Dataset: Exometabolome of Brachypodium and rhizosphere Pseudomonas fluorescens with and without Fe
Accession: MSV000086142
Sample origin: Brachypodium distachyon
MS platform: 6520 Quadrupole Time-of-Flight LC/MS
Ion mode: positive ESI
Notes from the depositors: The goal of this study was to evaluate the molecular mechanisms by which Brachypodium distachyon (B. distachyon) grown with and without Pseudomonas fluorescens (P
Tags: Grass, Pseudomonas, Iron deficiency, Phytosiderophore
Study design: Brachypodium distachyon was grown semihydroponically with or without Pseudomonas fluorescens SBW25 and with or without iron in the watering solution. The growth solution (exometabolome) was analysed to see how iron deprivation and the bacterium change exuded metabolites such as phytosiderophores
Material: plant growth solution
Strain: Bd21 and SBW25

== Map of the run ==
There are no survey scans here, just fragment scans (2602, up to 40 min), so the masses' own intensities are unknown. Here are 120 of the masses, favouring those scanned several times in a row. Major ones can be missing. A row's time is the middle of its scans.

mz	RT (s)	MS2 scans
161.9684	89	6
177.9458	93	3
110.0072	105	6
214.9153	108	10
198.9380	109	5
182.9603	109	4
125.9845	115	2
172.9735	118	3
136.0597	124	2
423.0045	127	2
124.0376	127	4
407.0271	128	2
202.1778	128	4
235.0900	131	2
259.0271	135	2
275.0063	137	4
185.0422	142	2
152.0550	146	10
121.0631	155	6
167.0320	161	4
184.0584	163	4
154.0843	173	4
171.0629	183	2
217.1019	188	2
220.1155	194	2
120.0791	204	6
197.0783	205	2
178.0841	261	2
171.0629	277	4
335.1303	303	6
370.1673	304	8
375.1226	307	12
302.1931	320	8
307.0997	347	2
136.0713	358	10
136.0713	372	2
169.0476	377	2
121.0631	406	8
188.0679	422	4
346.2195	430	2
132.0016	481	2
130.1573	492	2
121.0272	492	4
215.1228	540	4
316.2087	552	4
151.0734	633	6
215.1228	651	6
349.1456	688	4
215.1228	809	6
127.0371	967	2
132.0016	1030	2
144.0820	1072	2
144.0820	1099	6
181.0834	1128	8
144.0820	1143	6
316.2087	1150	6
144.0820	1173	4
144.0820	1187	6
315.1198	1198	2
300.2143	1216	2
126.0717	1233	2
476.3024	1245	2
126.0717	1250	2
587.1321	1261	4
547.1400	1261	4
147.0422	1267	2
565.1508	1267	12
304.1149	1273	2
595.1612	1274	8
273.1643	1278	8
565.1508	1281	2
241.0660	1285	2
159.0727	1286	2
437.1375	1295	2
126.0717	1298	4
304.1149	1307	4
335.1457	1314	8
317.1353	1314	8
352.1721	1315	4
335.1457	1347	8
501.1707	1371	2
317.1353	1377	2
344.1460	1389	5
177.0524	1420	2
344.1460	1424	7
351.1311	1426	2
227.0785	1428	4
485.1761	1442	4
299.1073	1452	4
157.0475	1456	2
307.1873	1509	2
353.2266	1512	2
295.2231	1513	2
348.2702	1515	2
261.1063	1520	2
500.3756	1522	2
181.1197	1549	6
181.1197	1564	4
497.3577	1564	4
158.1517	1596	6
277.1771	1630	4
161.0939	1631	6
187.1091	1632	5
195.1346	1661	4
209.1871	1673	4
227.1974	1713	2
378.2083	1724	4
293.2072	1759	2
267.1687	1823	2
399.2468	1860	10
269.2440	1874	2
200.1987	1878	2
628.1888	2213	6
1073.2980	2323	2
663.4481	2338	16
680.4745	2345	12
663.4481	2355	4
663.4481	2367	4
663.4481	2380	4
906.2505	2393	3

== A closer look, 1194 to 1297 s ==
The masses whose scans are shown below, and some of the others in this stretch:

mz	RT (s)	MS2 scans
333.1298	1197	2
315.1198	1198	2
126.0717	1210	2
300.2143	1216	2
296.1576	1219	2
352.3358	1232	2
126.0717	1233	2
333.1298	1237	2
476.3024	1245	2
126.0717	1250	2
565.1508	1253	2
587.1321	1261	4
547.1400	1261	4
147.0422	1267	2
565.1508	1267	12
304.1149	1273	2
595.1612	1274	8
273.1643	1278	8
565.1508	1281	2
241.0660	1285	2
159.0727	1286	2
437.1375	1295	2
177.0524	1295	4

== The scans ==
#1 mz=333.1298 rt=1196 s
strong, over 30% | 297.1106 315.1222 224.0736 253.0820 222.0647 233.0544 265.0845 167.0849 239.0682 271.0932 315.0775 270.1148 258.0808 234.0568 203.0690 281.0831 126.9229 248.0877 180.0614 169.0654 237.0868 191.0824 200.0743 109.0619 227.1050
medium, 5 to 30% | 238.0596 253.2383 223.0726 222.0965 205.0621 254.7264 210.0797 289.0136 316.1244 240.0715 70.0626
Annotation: Best ion formula, uncertain: C18H21O6+. Some main peaks are unassigned, so the spectrum may be mixed.

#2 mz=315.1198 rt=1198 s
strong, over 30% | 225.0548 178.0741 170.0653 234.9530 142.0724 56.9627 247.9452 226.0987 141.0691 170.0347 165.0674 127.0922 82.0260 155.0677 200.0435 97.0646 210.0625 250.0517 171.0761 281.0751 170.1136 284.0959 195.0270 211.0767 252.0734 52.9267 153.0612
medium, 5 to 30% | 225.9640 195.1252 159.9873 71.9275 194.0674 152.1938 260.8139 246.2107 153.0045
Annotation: Best ion formula, uncertain: C18H19O5+. Another ion of the same compound would help confirm this. Some main peaks are unassigned, so the spectrum may be mixed.

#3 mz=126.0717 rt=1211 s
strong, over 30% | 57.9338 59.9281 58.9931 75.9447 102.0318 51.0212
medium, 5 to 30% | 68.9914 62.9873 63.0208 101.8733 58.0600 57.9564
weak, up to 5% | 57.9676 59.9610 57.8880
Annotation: Reads as inorganic or metal-containing ion. A better scan would help confirm this. (p = 0.65)

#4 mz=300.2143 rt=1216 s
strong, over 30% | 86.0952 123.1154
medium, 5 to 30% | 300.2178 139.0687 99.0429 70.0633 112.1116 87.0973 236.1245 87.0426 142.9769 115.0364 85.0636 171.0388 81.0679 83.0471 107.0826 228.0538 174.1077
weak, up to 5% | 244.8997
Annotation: Ion C16H30NO4+, likely [M+H]+ of C16H29NO4; structure open. (p = 0.72).
Chance of each structure for C16H29NO4 [M+H]+: CCN1C(C)(C)CC(OC(=O)CCC(=O)OC)CC1(C)C: 20%; none of these: 80%

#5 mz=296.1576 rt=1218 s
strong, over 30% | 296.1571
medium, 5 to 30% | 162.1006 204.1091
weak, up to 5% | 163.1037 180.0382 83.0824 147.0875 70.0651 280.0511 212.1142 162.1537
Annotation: Ion C14H22N3O4+, likely [M+H]+ of C14H21N3O4; structure open. A better scan would help confirm this. (p = 0.73).
Chance of each structure for C14H21N3O4 [M+H]+: Cc1cc2nc(N)n(CC(O)C(O)C(O)CO)c2cc1C (in silico): 16%; none of these: 84%

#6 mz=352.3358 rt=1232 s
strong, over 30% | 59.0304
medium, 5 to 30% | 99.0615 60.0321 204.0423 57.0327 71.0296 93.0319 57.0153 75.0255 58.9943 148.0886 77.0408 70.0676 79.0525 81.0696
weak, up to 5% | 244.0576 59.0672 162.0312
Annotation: Low-mass fragments fit 81.0696 C6H9+, 57.0327 C3H5O+. No formula scored well. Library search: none.

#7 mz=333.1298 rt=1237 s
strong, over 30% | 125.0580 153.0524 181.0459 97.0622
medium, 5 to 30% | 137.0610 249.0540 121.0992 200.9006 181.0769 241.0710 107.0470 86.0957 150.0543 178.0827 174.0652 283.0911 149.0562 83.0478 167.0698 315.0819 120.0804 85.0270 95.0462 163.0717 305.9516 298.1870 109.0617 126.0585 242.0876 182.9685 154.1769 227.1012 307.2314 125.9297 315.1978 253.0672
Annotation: Low-mass fragments fit 167.0698 C9H11O3+, 120.0804 C8H10N+, 86.0957 C5H12N+, 85.0270 C4H5O2+. Often a marker: 120.0804 (phenylalanine immonium), 86.0957 (leucine or isoleucine immonium); isomers are possible. No formula scored well. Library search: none.

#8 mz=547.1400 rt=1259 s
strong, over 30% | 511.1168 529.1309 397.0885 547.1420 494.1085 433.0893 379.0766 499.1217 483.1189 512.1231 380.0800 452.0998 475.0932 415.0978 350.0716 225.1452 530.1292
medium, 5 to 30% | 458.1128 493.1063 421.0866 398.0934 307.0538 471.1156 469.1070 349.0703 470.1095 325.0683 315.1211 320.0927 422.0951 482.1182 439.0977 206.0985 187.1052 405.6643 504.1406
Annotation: Losses from the precursor: H2O to 529.1309, 2 H2O to 511.1168, 3 H2O to 493.1063, C5H8O4 to 415.0978. Ion C26H27O13+, likely [M+H]+ of C26H26O13; structure open.

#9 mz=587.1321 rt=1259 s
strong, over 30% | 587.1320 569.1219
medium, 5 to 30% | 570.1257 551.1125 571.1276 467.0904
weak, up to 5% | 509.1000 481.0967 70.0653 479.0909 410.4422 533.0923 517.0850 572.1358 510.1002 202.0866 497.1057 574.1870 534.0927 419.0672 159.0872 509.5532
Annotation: Losses from the precursor: H2O to 569.1219, 2 H2O to 551.1125. Ion C26H28NaO14+, likely [M+Na]+ of C26H28O14; structure open. (p = 0.80)

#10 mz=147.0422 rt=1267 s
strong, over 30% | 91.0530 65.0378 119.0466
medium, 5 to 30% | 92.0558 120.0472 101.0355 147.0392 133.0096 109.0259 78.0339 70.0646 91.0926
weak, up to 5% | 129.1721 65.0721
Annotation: Losses from the precursor: CO to 119.0466. Low-mass fragments fit 91.0530 C7H7+, 78.0339 C5H4N+, 70.0646 C4H8N+, 65.0378 C5H5+. Often a marker: 91.0530 (benzyl or tropylium); isomers are possible. No formula scored well. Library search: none.

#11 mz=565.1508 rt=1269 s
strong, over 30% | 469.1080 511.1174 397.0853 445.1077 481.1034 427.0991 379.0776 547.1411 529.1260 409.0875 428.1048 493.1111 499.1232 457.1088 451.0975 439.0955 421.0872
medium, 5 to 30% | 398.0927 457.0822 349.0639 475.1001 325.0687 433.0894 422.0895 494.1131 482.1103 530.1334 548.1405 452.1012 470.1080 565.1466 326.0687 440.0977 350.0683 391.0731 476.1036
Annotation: Isoschaftoside, O=c1cc(-c2ccc(O)cc2)oc2c(C3OC(CO)C(O)C(O)C3O)c(O)c(C3OCC(O)C(O)C3O)c(O)c12 or a close isomer (C26H28O14, [M+H]+). (p = 0.97)

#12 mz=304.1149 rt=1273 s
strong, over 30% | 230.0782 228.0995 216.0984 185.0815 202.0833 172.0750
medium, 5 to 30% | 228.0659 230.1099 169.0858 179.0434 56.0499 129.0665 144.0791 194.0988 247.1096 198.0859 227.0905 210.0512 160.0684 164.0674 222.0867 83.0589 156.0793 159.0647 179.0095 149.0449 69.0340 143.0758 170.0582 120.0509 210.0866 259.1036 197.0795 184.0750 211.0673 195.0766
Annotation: Ion C16H18NO5+, likely [M+H]+ of C16H17NO5; structure open. (p = 0.81)

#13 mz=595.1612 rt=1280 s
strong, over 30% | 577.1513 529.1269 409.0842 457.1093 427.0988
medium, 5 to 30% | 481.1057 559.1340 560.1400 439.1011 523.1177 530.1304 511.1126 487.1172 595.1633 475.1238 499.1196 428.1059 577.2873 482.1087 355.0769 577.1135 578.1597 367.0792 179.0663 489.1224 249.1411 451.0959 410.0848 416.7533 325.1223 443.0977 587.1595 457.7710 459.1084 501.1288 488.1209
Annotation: Composition C27H31O15+; not identified further. (p = 0.99)

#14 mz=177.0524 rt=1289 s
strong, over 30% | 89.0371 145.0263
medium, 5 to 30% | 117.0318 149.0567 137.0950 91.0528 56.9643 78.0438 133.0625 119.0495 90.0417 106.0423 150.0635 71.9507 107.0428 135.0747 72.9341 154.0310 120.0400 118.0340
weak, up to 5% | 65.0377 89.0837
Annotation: Losses from the precursor: CO to 149.0567, CH4O to 145.0263, C2H4O2 to 117.0318, C3H2O3 to 91.0528. Ion C10H9O3+, likely [M+H]+ of C10H8O3; structure open. (p = 0.85).
Chance of each structure for C10H10O4 [M+H-H2O]+: IsoFerulic acid, COc1ccc(C=CC(=O)O)cc1O: 12%; none of these: 88%

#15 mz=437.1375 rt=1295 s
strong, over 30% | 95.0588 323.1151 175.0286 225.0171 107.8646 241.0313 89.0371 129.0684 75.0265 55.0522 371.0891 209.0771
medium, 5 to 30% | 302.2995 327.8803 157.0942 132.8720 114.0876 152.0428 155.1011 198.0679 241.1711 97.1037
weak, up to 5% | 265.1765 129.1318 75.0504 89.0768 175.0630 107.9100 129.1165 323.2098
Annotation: Best ion formula, uncertain: C19H26NaO10+. A better scan would help confirm this. Some main peaks are unassigned, so the spectrum may be mixed.

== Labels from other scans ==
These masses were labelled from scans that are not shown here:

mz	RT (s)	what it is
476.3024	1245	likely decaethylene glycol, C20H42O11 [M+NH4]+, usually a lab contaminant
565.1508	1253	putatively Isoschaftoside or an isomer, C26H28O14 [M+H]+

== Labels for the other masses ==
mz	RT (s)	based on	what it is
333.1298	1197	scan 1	tentatively C18H21O6+ (the spectrum may be mixed)
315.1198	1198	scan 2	tentatively C18H19O5+ (the spectrum may be mixed)
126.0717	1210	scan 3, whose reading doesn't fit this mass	unknown
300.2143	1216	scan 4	probably C16H29NO4 [M+H]+
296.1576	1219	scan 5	probably C14H21N3O4 [M+H]+
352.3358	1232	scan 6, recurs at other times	unknown (perhaps background, or a peak's tail)
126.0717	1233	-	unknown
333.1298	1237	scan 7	unknown
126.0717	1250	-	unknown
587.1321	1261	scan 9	probably C26H28O14 [M+Na]+
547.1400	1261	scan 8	probably C26H26O13 [M+H]+
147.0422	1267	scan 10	unknown
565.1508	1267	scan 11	Isoschaftoside or an isomer, C26H28O14 [M+H]+
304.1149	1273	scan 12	probably C16H17NO5 [M+H]+
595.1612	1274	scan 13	C27H31O15+
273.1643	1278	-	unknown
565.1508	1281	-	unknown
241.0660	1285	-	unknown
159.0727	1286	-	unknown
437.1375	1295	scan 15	tentatively C19H26NaO10+ (the spectrum may be mixed)
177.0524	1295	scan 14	probably C10H8O3 [M+H]+